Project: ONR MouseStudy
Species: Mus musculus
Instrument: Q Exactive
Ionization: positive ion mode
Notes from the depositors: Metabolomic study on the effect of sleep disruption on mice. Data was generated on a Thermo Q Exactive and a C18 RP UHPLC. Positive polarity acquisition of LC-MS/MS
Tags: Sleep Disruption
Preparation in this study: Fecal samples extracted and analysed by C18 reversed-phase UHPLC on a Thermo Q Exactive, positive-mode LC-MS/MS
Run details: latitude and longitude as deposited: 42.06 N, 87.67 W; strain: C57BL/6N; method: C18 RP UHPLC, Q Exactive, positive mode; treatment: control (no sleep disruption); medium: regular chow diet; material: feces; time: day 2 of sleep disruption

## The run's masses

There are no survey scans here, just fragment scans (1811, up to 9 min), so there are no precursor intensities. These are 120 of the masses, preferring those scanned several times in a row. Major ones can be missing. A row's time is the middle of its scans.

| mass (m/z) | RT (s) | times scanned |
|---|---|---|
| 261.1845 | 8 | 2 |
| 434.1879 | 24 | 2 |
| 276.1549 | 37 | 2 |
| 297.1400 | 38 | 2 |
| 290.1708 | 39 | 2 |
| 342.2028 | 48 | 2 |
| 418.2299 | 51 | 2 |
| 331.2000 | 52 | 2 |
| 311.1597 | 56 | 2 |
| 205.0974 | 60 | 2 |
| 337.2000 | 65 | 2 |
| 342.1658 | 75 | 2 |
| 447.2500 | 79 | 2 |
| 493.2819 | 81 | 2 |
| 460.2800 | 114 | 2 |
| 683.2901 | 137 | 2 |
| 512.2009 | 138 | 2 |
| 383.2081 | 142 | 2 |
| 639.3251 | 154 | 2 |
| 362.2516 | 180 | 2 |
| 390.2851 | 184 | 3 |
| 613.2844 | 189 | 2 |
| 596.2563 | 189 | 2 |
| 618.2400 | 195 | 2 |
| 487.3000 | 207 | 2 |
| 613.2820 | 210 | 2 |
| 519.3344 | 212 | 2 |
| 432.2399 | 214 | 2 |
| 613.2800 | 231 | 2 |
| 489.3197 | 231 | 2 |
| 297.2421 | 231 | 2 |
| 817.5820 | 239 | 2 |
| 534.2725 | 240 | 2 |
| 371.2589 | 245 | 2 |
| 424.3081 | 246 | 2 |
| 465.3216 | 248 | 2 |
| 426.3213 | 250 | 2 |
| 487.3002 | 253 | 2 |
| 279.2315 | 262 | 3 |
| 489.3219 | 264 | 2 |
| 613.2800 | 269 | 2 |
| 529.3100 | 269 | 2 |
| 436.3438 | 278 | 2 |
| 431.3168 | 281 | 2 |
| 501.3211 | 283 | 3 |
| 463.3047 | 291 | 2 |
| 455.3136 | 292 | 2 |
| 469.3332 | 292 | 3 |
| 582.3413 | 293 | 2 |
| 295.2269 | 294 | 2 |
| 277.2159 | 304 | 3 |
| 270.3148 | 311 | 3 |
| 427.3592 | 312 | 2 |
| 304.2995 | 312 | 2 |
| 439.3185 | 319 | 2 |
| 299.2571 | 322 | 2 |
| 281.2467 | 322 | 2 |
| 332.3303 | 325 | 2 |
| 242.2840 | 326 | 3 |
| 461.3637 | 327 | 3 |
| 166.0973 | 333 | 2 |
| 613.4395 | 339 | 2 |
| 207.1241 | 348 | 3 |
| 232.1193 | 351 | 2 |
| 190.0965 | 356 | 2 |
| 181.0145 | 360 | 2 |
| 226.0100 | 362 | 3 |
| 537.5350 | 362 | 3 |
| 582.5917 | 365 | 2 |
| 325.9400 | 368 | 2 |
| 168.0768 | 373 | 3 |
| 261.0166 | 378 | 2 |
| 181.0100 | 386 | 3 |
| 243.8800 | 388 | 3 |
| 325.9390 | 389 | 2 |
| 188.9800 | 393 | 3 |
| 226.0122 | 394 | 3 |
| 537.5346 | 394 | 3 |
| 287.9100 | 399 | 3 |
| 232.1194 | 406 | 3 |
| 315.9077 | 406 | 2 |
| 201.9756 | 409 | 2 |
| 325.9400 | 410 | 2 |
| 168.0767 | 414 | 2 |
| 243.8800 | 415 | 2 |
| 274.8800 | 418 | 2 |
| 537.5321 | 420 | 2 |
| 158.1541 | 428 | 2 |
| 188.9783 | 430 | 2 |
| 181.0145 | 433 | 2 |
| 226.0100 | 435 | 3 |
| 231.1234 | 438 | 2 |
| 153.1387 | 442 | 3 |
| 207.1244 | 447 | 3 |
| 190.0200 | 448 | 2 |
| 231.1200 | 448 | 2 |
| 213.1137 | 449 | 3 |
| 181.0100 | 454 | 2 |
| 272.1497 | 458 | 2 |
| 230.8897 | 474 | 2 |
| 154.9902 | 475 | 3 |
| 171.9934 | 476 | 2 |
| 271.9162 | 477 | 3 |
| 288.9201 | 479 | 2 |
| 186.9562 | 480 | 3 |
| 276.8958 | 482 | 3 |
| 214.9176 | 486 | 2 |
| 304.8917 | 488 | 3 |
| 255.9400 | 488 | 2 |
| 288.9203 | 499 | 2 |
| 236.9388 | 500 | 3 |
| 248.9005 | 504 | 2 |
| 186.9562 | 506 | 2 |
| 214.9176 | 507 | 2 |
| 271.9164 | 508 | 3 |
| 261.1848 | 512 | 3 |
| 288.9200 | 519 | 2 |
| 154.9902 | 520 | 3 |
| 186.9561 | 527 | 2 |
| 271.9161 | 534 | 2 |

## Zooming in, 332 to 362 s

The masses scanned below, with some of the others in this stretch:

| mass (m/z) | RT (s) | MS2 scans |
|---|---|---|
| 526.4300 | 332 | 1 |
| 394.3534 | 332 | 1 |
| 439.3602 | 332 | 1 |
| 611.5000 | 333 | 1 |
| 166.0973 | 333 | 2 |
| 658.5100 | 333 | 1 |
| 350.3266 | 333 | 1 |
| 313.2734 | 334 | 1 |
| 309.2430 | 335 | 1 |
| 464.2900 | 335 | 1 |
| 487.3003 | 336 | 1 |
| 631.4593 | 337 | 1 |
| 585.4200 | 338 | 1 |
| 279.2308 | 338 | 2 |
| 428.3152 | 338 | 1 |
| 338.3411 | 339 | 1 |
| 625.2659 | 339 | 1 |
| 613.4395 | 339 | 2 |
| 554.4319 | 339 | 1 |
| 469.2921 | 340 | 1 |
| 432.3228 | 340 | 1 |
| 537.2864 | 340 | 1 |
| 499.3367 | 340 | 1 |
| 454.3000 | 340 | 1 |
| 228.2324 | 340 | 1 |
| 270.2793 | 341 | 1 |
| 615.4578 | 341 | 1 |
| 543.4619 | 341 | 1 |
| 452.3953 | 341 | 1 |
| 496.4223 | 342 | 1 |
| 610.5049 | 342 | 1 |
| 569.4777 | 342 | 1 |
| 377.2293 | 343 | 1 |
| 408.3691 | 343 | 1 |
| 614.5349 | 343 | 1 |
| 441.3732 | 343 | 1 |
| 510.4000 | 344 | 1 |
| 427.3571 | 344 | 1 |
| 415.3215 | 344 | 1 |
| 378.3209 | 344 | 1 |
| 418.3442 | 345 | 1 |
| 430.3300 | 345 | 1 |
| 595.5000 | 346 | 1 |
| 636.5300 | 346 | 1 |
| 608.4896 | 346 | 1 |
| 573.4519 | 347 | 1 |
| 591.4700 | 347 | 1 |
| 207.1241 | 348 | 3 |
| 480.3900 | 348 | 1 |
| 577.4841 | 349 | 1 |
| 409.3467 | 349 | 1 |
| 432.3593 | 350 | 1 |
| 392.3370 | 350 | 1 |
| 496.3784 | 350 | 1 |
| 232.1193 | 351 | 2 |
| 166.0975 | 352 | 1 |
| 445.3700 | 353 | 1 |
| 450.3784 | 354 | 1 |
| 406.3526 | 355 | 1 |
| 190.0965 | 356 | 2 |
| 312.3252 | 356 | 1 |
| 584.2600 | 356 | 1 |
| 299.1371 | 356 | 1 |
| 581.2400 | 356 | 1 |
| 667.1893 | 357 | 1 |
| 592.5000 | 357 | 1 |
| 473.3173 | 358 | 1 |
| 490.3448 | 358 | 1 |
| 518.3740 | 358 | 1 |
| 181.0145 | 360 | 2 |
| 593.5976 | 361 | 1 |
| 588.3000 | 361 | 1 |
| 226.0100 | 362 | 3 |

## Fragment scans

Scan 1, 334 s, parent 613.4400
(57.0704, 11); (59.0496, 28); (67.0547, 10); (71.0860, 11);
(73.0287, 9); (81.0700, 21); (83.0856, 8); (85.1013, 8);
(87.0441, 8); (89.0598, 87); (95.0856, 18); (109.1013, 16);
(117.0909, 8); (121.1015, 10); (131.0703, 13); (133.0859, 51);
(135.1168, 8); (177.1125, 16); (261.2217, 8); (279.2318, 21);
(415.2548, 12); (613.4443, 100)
Ion formula probably C36H62NaO6+. This scan alone may not settle the call. Confidence 0.71.
Annotated peaks: 57.0704 = C4H9+; 59.0496 = C3H7O+; 67.0547 = C5H7+; 71.0860 = C5H11+; 73.0287 = C3H5O2+; 81.0700 = C6H9+; 83.0856 = C6H11+; 85.1013 = C6H13+; 87.0441 = C4H7O2+; 95.0856 = C7H11+; 109.1013 = C8H13+; 117.0909 = C6H13O2+; 131.0703 = C6H11O3+; 135.1168 = C10H15+; 261.2217 = C18H29O+; 279.2318 = C18H31O2+; 613.4443 = C36H62NaO6+ precursor

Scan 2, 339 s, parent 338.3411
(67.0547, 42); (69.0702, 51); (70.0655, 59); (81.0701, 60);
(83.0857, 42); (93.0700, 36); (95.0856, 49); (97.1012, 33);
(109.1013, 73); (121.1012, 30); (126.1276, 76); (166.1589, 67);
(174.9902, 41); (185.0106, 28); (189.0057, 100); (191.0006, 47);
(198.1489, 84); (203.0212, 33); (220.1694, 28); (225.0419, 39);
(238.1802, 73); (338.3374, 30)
C22H44NO+; most likely C22H43NO as [M+H]+. No structure assigned. Confidence 0.72.
Annotated peaks: 67.0547 = C5H7+; 69.0702 = C5H9+; 70.0655 = C4H8N+; 81.0701 = C6H9+; 83.0857 = C6H11+; 93.0700 = C7H9+; 95.0856 = C7H11+; 97.1012 = C7H13+; 109.1013 = C8H13+; 126.1276 = C8H16N+; 166.1589 = C11H20N+ (C11H24O lost)

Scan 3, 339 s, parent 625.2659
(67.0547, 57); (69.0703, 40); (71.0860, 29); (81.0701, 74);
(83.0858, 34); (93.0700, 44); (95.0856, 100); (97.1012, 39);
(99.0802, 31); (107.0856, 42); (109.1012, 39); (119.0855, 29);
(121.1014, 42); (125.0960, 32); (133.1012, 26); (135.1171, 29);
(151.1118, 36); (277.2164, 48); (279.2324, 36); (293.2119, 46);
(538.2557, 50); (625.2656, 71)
Low-mass fragments fit 135.1171 C10H15+, 133.1012 C10H13+, 119.0855 C9H11+, 109.1012 C8H13+, 107.0856 C8H11+, 97.1012 C7H13+, 95.0856 C7H11+, 93.0700 C7H9+, 83.0858 C6H11+, 81.0701 C6H9+, 71.0860 C5H11+, 69.0703 C5H9+, 67.0547 C5H7+. Candidate ion formulas, none certain: C34H41O11+ 0.13.

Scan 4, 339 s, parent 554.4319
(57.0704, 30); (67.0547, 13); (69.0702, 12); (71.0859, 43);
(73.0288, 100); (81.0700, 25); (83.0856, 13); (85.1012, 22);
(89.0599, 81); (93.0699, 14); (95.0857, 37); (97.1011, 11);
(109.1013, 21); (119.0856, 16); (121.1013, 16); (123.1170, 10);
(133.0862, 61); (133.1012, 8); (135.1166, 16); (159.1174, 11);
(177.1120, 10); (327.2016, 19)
Low-mass fragments fit 159.1174 C12H15+, 135.1166 C10H15+, 133.1012 C10H13+, 123.1170 C9H15+, 119.0856 C9H11+, 109.1013 C8H13+, 97.1011 C7H13+, 95.0857 C7H11+, 93.0699 C7H9+, 89.0599 C4H9O2+, 85.1012 C6H13+, 83.0856 C6H11+, 81.0700 C6H9+, 73.0288 C3H5O2+, 71.0859 C5H11+, 69.0702 C5H9+, 67.0547 C5H7+, 57.0704 C4H9+.

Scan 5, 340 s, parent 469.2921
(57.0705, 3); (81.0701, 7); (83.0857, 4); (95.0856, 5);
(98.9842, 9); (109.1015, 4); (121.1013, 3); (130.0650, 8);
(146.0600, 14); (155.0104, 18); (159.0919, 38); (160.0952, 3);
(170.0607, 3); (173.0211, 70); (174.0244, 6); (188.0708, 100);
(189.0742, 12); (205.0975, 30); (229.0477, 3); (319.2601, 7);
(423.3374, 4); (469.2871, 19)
Composition C22H46O8P+; not identified further. This scan alone may not settle the call.

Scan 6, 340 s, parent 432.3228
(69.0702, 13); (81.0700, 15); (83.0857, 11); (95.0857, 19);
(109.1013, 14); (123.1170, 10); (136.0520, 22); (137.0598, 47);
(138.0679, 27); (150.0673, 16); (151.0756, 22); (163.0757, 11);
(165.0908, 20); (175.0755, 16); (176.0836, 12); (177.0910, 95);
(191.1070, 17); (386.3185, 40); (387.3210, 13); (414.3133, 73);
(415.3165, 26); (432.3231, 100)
Mass differences fit H2O to 414.3133, CH2O2 to 386.3185. Candidate ion formulas, none certain: C25H42N3O3+ 0.88. Top candidate: [M+H]+ of C25H41N3O3. Assuming C25H42N3O3+: assigned ions: 414.3133 C25H40N3O2+, 386.3185 C24H40N3O+, 191.1070 C12H15O2+, 177.0910 C11H13O2+, 175.0755 C11H11O2+, 165.0908 C10H13O2+, 163.0757 C10H11O2+, 151.0756 C9H11O2+, 137.0598 C8H9O2+, 123.1170 C9H15+, 109.1013 C8H13+, 95.0857 C7H11+, 83.0857 C6H11+, 81.0700 C6H9+, 69.0702 C5H9+.

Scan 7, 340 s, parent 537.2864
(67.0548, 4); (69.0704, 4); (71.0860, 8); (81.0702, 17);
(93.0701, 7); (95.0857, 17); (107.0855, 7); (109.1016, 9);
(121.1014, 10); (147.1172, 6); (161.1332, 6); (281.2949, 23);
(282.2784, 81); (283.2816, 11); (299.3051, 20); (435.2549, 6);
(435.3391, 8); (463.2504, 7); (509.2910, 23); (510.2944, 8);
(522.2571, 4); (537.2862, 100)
C33H37N4O3+; most likely C33H36N4O3 as [M+H]+. No structure assigned.

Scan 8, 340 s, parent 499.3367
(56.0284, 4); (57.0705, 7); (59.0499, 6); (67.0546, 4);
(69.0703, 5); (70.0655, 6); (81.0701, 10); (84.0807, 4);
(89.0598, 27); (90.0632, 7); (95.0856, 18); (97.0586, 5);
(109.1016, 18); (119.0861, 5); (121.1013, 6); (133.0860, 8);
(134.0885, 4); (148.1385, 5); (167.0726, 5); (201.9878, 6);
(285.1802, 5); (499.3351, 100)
Low-mass fragments fit 119.0861 C9H11+, 109.1016 C8H13+, 95.0856 C7H11+, 89.0598 C4H9O2+, 84.0807 C5H10N+, 81.0701 C6H9+, 70.0655 C4H8N+, 69.0703 C5H9+, 67.0546 C5H7+, 59.0499 C3H7O+, 57.0705 C4H9+. Candidate ion formulas, none certain: C26H47N2O7+ 0.10.

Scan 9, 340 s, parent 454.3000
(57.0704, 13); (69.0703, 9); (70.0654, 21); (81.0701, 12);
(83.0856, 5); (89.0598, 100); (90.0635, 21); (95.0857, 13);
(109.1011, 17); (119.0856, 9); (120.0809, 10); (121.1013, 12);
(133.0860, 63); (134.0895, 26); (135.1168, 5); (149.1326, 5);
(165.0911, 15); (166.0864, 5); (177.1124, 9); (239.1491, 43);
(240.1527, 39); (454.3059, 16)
Low-mass fragments fit 149.1326 C11H17+, 135.1168 C10H15+, 120.0809 C8H10N+, 119.0856 C9H11+, 109.1011 C8H13+, 95.0857 C7H11+, 89.0598 C4H9O2+, 83.0856 C6H11+, 81.0701 C6H9+, 70.0654 C4H8N+, 69.0703 C5H9+, 57.0704 C4H9+. Candidate ion formulas, none certain: C21H44NO9+ 0.42.

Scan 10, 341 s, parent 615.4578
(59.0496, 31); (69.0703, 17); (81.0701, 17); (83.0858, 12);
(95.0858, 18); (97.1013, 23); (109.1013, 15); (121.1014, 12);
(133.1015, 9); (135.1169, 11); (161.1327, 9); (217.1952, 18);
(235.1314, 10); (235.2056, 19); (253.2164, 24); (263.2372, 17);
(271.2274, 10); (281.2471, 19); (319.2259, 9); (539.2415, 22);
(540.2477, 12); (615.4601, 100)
Low-mass fragments fit 161.1327 C12H17+, 135.1169 C10H15+, 133.1015 C10H13+, 109.1013 C8H13+, 97.1013 C7H13+, 95.0858 C7H11+, 83.0858 C6H11+, 81.0701 C6H9+, 69.0703 C5H9+, 59.0496 C3H7O+. Candidate ion formulas, none certain: C33H63N2O8+ 0.09.

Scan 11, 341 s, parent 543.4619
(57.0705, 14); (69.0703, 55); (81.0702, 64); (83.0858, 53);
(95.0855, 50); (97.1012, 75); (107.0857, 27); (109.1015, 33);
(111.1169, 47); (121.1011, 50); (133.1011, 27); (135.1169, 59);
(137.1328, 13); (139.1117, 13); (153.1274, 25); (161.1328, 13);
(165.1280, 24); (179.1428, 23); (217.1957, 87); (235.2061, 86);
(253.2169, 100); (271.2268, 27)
Candidate ion formulas, none certain: C32H63O6+ 0.81. Top candidate: [M+H]+ of C32H62O6. Assuming C32H63O6+: fragments: 271.2268 C16H31O3+, 253.2169 C16H29O2+, 235.2061 C16H27O+, 217.1957 C16H25+, 179.1428 C12H19O+, 165.1280 C11H17O+, 161.1328 C12H17+, 153.1274 C10H17O+, 139.1117 C9H15O+, 137.1328 C10H17+, 135.1169 C10H15+, 133.1011 C10H13+, 111.1169 C8H15+, 109.1015 C8H13+, 107.0857 C8H11+, 97.1012 C7H13+, 95.0855 C7H11+, 83.0858 C6H11+, 81.0702 C6H9+, 69.0703 C5H9+, 57.0705 C4H9+.

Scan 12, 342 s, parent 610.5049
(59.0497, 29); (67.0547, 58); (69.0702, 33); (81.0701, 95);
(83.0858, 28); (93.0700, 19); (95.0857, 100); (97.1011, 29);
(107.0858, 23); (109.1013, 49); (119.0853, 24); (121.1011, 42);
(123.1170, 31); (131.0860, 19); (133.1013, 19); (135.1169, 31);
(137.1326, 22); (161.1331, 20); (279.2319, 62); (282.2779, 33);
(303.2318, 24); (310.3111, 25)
Ion formula probably C36H68NO6+. This scan alone may not settle the call. Confidence 0.67.
Annotated peaks: 59.0497 = C3H7O+; 67.0547 = C5H7+; 69.0702 = C5H9+; 81.0701 = C6H9+; 83.0858 = C6H11+; 93.0700 = C7H9+; 95.0857 = C7H11+; 97.1011 = C7H13+; 107.0858 = C8H11+; 109.1013 = C8H13+; 119.0853 = C9H11+; 123.1170 = C9H15+; 131.0860 = C10H11+; 133.1013 = C10H13+; 135.1169 = C10H15+; 137.1326 = C10H17+; 161.1331 = C12H17+; 279.2319 = C18H31O2+; 282.2779 = C18H36NO+; 303.2318 = C20H31O2+; 310.3111 = C20H40NO+

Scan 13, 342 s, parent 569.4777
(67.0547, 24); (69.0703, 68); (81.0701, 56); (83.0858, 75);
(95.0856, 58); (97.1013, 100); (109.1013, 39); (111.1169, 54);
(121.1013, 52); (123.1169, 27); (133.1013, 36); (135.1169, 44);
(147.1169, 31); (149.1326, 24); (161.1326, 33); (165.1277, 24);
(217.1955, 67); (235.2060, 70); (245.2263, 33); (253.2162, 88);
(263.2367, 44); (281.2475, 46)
Ion formula probably C34H65O6+. Confidence 0.85.
Annotated peaks: 67.0547 = C5H7+; 69.0703 = C5H9+; 81.0701 = C6H9+; 83.0858 = C6H11+; 95.0856 = C7H11+; 97.1013 = C7H13+; 109.1013 = C8H13+; 111.1169 = C8H15+; 123.1169 = C9H15+; 133.1013 = C10H13+; 135.1169 = C10H15+; 147.1169 = C11H15+; 149.1326 = C11H17+; 161.1326 = C12H17+; 165.1277 = C11H17O+; 217.1955 = C16H25+; 235.2060 = C16H27O+; 245.2263 = C18H29+; 253.2162 = C16H29O2+; 263.2367 = C18H31O+; 281.2475 = C18H33O2+

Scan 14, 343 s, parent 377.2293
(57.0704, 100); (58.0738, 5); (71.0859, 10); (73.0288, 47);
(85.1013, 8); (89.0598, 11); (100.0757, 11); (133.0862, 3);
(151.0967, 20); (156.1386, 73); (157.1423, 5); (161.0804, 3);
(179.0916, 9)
Ion formula probably C22H33O5+. The call may need more than this one scan. Confidence 0.56.
Annotated peaks: 57.0704 = C4H9+; 71.0859 = C5H11+; 73.0288 = C3H5O2+; 85.1013 = C6H13+; 151.0967 = C6H15O4+; 179.0916 = C7H15O5+ (C15H18 lost)

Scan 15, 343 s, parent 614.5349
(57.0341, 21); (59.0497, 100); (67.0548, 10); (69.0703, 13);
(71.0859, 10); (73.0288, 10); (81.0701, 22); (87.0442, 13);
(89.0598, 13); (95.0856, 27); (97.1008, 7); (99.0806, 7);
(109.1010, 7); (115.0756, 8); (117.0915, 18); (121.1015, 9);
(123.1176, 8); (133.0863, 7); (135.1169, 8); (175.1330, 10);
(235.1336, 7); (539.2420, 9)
Ion formula probably C36H72NO6+. Confidence 0.55.
Annotated peaks: 57.0341 = C3H5O+; 59.0497 = C3H7O+; 67.0548 = C5H7+; 69.0703 = C5H9+; 71.0859 = C5H11+; 73.0288 = C3H5O2+; 81.0701 = C6H9+; 87.0442 = C4H7O2+; 95.0856 = C7H11+; 97.1008 = C7H13+; 99.0806 = C6H11O+; 109.1010 = C8H13+; 115.0756 = C6H11O2+; 117.0915 = C6H13O2+; 123.1176 = C9H15+; 135.1169 = C10H15+; 175.1330 = C9H19O3+; 235.1336 = C14H19O3+

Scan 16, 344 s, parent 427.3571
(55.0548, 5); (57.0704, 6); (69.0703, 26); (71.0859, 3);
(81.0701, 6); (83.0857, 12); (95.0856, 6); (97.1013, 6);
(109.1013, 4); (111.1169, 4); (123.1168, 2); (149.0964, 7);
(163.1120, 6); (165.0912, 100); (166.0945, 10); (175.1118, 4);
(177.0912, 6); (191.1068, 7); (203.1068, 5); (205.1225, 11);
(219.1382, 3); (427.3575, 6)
C29H47O2+; most likely C29H46O2 as [M+H]+. No structure assigned. Confidence 0.84. Class: Prenol lipids.
Annotated peaks: 55.0548 = C4H7+; 57.0704 = C4H9+; 69.0703 = C5H9+; 81.0701 = C6H9+; 83.0857 = C6H11+; 95.0856 = C7H11+; 97.1013 = C7H13+; 109.1013 = C8H13+; 111.1169 = C8H15+; 149.0964 = C10H13O+; 163.1120 = C11H15O+; 165.0912 = C10H13O2+; 177.0912 = C11H13O2+; 191.1068 = C12H15O2+; 203.1068 = C13H15O2+; 205.1225 = C13H17O2+; 427.3575 = C29H47O2+ precursor
Chance of each structure for C29H46O2 [M+H]+: CC(C)=CCCC(C)=CCCC(C)CCCC1(C)CCc2c(C)c(O)c(C)c(C)c2O1 49%; none of these 51%

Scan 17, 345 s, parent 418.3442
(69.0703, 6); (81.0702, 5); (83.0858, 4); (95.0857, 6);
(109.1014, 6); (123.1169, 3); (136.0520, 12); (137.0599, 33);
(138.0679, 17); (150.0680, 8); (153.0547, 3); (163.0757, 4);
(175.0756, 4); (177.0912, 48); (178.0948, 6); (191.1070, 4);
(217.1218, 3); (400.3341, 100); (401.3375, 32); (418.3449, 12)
Mass differences fit H2O to 400.3341. Candidate ion formulas, none certain: C25H44N3O2+ 0.74. Top candidate: [M+H]+ of C25H43N3O2. Assuming C25H44N3O2+: fragment formulas: 400.3341 C25H42N3O+, 177.0912 C11H13O2+, 163.0757 C10H11O2+, 137.0599 C8H9O2+, 109.1014 C8H13+, 95.0857 C7H11+, 81.0702 C6H9+, 69.0703 C5H9+.

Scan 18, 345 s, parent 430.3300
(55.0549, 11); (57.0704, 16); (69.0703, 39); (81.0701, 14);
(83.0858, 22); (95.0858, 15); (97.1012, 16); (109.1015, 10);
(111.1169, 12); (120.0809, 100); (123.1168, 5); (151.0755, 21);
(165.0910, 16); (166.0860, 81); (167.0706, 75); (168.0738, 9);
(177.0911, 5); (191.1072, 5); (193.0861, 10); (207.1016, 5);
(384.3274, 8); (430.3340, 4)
A weak lead: FA 18:1 amide of phenylalanine, C27H43NO3, [M+H]+. Confidence 0.50.
Annotated peaks: 55.0549 = C4H7+; 57.0704 = C4H9+; 69.0703 = C5H9+; 81.0701 = C6H9+; 83.0858 = C6H11+; 95.0858 = C7H11+; 97.1012 = C7H13+; 109.1015 = C8H13+; 111.1169 = C8H15+; 120.0809 = C8H10N+; 123.1168 = C9H15+; 151.0755 = C9H11O2+; 165.0910 = C10H13O2+; 166.0860 = C9H12NO2+; 167.0706 = C9H11O3+; 177.0911 = C11H13O2+; 191.1072 = C12H15O2+; 193.0861 = C11H13O3+; 207.1016 = C12H15O3+; 384.3274 = C26H42NO+ (CH2O2 lost); 430.3340 = C27H44NO3+ precursor

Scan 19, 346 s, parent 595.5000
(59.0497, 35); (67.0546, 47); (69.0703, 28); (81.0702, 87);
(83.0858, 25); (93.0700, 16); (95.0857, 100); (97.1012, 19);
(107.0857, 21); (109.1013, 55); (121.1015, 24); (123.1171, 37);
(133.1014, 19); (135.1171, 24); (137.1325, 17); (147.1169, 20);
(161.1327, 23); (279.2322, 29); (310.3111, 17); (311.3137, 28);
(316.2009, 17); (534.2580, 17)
Low-mass fragments fit 161.1327 C12H17+, 147.1169 C11H15+, 137.1325 C10H17+, 135.1171 C10H15+, 133.1014 C10H13+, 123.1171 C9H15+, 109.1013 C8H13+, 107.0857 C8H11+, 97.1012 C7H13+, 95.0857 C7H11+, 93.0700 C7H9+, 83.0858 C6H11+, 81.0702 C6H9+, 69.0703 C5H9+, 67.0546 C5H7+, 59.0497 C3H7O+.

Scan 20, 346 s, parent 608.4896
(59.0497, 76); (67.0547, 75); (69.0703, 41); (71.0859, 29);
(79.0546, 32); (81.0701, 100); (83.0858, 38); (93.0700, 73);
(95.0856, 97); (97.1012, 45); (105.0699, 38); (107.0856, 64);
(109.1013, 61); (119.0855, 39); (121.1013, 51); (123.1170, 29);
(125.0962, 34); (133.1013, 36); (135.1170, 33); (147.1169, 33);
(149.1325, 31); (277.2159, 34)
C36H66NO6+; most likely C36H62O6 as [M+NH4]+. No structure assigned. Another ion of the same compound would help confirm this. Confidence 0.71.
Annotated peaks: 59.0497 = C3H7O+; 67.0547 = C5H7+; 69.0703 = C5H9+; 71.0859 = C5H11+; 79.0546 = C6H7+; 81.0701 = C6H9+; 83.0858 = C6H11+; 93.0700 = C7H9+; 95.0856 = C7H11+; 97.1012 = C7H13+; 105.0699 = C8H9+; 107.0856 = C8H11+; 109.1013 = C8H13+; 119.0855 = C9H11+; 123.1170 = C9H15+; 125.0962 = C8H13O+; 133.1013 = C10H13+; 135.1170 = C10H15+; 147.1169 = C11H15+; 149.1325 = C11H17+; 277.2159 = C18H29O2+

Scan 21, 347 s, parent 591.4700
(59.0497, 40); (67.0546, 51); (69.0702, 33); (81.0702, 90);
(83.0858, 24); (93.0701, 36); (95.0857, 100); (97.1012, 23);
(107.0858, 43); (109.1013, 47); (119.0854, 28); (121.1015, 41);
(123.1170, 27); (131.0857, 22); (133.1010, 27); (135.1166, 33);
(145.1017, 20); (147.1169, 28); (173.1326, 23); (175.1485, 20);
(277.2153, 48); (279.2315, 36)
Low-mass fragments fit 173.1326 C13H17+, 147.1169 C11H15+, 145.1017 C11H13+, 135.1166 C10H15+, 133.1010 C10H13+, 131.0857 C10H11+, 123.1170 C9H15+, 119.0854 C9H11+, 109.1013 C8H13+, 107.0858 C8H11+, 97.1012 C7H13+, 95.0857 C7H11+, 93.0701 C7H9+, 83.0858 C6H11+, 81.0702 C6H9+, 69.0702 C5H9+, 67.0546 C5H7+, 59.0497 C3H7O+.

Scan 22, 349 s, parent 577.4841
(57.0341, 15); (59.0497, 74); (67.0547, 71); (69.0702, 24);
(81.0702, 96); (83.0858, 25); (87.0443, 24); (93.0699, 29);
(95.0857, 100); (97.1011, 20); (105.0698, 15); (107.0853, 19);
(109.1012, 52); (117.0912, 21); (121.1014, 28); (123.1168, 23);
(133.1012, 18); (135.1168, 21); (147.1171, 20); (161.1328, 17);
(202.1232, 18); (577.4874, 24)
Candidate ion formulas, none certain: C36H65O5+ 0.70. Top candidate: [M+H]+ of C36H64O5. Assuming C36H65O5+: assigned product ions: 161.1328 C12H17+, 147.1171 C11H15+, 135.1168 C10H15+, 133.1012 C10H13+, 123.1168 C9H15+, 117.0912 C6H13O2+, 109.1012 C8H13+, 107.0853 C8H11+, 105.0698 C8H9+, 97.1011 C7H13+, 95.0857 C7H11+, 93.0699 C7H9+, 87.0443 C4H7O2+, 83.0858 C6H11+, 81.0702 C6H9+, 69.0702 C5H9+, 67.0547 C5H7+, 59.0497 C3H7O+, 57.0341 C3H5O+.

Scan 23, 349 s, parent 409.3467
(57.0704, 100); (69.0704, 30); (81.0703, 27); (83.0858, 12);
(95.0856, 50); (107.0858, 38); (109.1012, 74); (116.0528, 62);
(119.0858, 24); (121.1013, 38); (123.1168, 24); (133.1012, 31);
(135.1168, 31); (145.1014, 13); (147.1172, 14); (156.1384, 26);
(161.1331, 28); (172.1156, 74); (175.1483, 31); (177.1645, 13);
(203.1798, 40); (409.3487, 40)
Ion formula probably C29H45O+. Confidence 0.70.
Annotated peaks: 57.0704 = C4H9+; 69.0704 = C5H9+; 81.0703 = C6H9+; 83.0858 = C6H11+; 95.0856 = C7H11+; 107.0858 = C8H11+; 109.1012 = C8H13+; 119.0858 = C9H11+; 123.1168 = C9H15+; 133.1012 = C10H13+; 135.1168 = C10H15+; 145.1014 = C11H13+; 147.1172 = C11H15+; 161.1331 = C12H17+; 175.1483 = C13H19+; 177.1645 = C13H21+; 203.1798 = C15H23+; 409.3487 = C29H45O+ precursor

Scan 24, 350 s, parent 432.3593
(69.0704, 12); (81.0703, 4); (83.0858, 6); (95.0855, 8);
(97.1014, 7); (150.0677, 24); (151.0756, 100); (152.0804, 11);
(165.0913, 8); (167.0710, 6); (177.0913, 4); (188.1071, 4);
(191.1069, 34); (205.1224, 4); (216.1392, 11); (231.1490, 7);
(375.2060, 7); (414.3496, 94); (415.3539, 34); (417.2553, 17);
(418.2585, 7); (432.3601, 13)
Mass differences fit H2O to 414.3496. Candidate ion formulas, none certain: C26H46N3O2+ 0.85. Top candidate: [M+H]+ of C26H45N3O2. Assuming C26H46N3O2+: fragments: 414.3496 C26H44N3O+, 231.1490 C14H19N2O+, 216.1392 C14H18NO+, 191.1069 C12H15O2+, 165.0913 C10H13O2+, 151.0756 C9H11O2+, 97.1014 C7H13+, 95.0855 C7H11+, 83.0858 C6H11+, 69.0704 C5H9+.

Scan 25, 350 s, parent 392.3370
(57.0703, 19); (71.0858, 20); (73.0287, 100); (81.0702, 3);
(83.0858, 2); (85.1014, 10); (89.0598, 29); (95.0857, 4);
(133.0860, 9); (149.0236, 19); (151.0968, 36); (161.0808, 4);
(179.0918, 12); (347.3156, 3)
C21H46NO5+; most likely C21H42O5 as [M+NH4]+. No structure assigned. Confidence 0.78.
Annotated peaks: 57.0703 = C4H9+; 71.0858 = C5H11+; 73.0287 = C3H5O2+; 85.1014 = C6H13+; 151.0968 = C6H15O4+; 179.0918 = C7H15O5+
Chance of each structure for C21H42O5 [M+NH4]+: CCCCCCCCCCCCCCOCCOCCOCCOC=O (in silico) 19%; none of these 81%

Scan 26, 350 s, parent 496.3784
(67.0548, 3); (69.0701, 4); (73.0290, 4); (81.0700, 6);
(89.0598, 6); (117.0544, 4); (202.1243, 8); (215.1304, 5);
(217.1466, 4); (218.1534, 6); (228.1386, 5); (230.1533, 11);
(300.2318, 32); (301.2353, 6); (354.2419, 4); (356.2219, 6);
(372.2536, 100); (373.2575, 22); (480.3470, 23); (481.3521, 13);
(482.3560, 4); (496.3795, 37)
Ion formula probably C32H50NO3+. Confidence 0.86.
Annotated peaks: 81.0700 = C6H9+; 218.1534 = C14H20NO+; 228.1386 = C15H18NO+; 230.1533 = C15H20NO+; 300.2318 = C20H30NO+ (C12H20O2 lost); 356.2219 = C22H30NO3+ (C10H20 lost); 372.2536 = C23H34NO3+ (C9H16 lost); 480.3470 = C31H46NO3+ (CH4 lost); 481.3521 = C31H47NO3+•; 496.3795 = C32H50NO3+ precursor

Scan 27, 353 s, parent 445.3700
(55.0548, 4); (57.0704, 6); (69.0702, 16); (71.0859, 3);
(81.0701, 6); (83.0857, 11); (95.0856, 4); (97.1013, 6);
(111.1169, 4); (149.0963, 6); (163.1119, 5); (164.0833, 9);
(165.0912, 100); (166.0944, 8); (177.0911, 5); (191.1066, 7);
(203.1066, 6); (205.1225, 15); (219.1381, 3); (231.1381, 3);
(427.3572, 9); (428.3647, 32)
C29H49O3+; most likely C29H48O3 as [M+H]+. No structure assigned. Confidence 0.88. Class: Prenol lipids.
Annotated peaks: 55.0548 = C4H7+; 57.0704 = C4H9+; 69.0702 = C5H9+; 81.0701 = C6H9+; 83.0857 = C6H11+; 95.0856 = C7H11+; 97.1013 = C7H13+; 149.0963 = C10H13O+; 163.1119 = C11H15O+; 165.0912 = C10H13O2+; 177.0911 = C11H13O2+; 191.1066 = C12H15O2+; 203.1066 = C13H15O2+; 205.1225 = C13H17O2+; 427.3572 = C29H47O2+ (H2O lost); 428.3647 = C29H48O2+•
Chance of each structure for C29H48O3 [M+H]+: Cc1c(C)c2c(c(C)c1O)CC(=O)C(C)(CCCC(C)CCCC(C)CCCC(C)C)O2 17%; Cc1c(C)c2c(c(C)c1O)CCC(C)(CCCC(C)CCCC(C)CCCC1(C)CO1)O2 (in silico) 6%; none of these 77%

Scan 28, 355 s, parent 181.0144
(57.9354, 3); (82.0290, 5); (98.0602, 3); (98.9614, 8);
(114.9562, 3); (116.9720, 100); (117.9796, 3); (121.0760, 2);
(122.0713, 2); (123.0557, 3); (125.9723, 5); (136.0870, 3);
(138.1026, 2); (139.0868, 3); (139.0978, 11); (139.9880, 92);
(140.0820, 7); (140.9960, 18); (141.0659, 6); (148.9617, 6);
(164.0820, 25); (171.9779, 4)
Reads as nickel adduct ion (NiC6H9N3+). Confidence 0.54.

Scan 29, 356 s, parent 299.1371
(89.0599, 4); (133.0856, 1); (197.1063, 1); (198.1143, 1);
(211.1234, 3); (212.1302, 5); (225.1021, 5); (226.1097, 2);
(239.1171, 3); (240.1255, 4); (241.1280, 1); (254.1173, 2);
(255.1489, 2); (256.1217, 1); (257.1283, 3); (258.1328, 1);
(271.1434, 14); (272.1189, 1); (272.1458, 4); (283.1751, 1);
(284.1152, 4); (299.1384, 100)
C17H19N2O3+; most likely C17H18N2O3 as [M+H]+. No structure assigned. This scan alone may not settle the call. Confidence 0.77.
Annotated peaks: 197.1063 = C13H13N2+ (C4H6O3 lost); 211.1234 = C14H15N2+ (C3H4O3 lost); 212.1302 = C14H16N2+•; 225.1021 = C14H13N2O+ (C3H6O2 lost); 226.1097 = C14H14N2O+•; 239.1171 = C15H15N2O+ (C2H4O2 lost); 240.1255 = C15H16N2O+•; 254.1173 = C16H16NO2+ (CH3NO lost); 255.1489 = C16H19N2O+ (CO2 lost); 257.1283 = C15H17N2O2+ (C2H2O lost); 271.1434 = C16H19N2O2+ (CO lost); 284.1152 = C16H16N2O3+•; 299.1384 = C17H19N2O3+ precursor

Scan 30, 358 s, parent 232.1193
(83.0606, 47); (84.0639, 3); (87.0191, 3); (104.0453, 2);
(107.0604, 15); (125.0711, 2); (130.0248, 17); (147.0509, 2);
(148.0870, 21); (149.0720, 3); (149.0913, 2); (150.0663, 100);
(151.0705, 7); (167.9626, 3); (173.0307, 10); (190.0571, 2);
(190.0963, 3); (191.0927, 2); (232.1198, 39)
C11H14N5O+; most likely C11H13N5O as [M+H]+. No structure assigned. Confidence 0.84.
Annotated peaks: 83.0606 = C4H7N2+ (C7H7N3O lost); 107.0604 = C6H7N2+ (C5H7N3O lost); 148.0870 = C8H10N3+ (C3H4N2O lost); 150.0663 = C7H8N3O+ (C4H6N2 lost); 232.1198 = C11H14N5O+ precursor

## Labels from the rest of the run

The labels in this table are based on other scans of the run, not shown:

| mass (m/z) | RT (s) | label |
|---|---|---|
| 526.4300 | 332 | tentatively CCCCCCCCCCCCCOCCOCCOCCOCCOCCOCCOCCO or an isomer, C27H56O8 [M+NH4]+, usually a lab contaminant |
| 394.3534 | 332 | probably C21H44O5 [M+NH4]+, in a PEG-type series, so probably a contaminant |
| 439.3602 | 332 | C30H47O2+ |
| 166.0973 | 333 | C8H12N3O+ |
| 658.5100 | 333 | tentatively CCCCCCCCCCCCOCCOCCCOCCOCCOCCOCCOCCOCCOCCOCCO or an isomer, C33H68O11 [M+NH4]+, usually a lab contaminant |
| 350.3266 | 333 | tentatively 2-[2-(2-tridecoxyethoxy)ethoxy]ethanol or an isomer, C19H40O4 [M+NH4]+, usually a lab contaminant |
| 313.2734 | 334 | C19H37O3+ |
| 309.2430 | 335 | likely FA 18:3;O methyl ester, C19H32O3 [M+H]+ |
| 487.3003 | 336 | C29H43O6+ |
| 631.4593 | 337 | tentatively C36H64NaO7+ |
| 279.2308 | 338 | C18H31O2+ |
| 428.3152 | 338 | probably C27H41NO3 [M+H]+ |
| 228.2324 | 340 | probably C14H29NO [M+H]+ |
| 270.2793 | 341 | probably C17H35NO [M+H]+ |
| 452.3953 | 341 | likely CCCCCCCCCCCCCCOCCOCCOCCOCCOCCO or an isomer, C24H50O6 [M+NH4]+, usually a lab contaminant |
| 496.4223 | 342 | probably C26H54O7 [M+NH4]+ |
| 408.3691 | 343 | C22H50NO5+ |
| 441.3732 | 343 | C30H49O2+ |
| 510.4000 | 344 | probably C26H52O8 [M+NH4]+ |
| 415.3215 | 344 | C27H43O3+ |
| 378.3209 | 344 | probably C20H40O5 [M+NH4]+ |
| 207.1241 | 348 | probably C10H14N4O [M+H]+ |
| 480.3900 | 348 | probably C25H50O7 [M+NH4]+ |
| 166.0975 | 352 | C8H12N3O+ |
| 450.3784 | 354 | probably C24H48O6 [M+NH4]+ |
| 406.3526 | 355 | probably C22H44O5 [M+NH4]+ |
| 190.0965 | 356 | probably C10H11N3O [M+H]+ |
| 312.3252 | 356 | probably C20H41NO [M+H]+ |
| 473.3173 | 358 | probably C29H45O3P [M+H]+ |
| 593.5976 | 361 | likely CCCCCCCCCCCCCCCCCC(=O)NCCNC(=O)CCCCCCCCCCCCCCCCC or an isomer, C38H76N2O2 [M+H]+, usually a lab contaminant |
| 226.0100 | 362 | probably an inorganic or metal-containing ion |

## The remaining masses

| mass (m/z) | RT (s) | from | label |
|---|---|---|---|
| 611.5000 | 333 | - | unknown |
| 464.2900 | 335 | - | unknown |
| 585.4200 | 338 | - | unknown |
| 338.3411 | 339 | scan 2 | probably C22H43NO [M+H]+ |
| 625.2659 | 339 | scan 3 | unknown |
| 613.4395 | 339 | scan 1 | tentatively C36H62NaO6+ |
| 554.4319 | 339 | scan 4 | unknown |
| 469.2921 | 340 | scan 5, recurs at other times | probably C22H46O8P+ (perhaps background, or a peak's tail) |
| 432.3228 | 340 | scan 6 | unknown |
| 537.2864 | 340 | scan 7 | probably C33H36N4O3 [M+H]+ |
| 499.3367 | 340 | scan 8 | unknown |
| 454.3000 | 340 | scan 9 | unknown |
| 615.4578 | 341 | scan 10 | unknown |
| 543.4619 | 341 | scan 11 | unknown |
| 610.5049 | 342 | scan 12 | tentatively C36H68NO6+ |
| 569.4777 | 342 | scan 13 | tentatively C34H65O6+ |
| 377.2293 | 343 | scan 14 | tentatively C22H33O5+ |
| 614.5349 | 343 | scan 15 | tentatively C36H72NO6+ |
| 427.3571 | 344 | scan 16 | probably C29H46O2 [M+H]+ |
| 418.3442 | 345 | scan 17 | unknown |
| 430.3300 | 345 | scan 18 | tentatively FA 18:1 amide of phenylalanine, C27H43NO3 [M+H]+ |
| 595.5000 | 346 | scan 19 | unknown |
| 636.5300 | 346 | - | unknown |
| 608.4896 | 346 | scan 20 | probably C36H62O6 [M+NH4]+ |
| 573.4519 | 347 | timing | probably [M+H-H2O]+ of the molecule that gives 608.4896 (C36H62O6) |
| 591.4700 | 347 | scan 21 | unknown |
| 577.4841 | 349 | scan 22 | unknown |
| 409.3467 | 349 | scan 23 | tentatively C29H45O+ |
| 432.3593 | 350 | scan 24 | unknown |
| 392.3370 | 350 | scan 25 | probably C21H42O5 [M+NH4]+ |
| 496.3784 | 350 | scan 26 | tentatively C32H50NO3+ |
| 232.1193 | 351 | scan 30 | probably C11H13N5O [M+H]+ |
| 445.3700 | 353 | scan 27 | probably C29H48O3 [M+H]+ |
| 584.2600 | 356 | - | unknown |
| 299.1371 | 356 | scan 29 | probably C17H18N2O3 [M+H]+ |
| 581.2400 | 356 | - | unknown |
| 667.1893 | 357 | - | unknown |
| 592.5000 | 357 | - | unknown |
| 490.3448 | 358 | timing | probably [M+NH4]+ of the molecule that gives 473.3173 (C29H45O3P) |
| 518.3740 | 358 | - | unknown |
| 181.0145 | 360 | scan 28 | probably a nickel adduct ion |
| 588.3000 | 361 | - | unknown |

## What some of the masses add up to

- At 346 s, 2 masses probably come from one molecule, C36H62O6: 608.4896 [M+NH4]+ and 573.4519 [M+H-H2O]+.
- At 358 s, 2 masses probably come from one molecule, C29H45O3P: 473.3173 [M+H]+ and 490.3448 [M+NH4]+.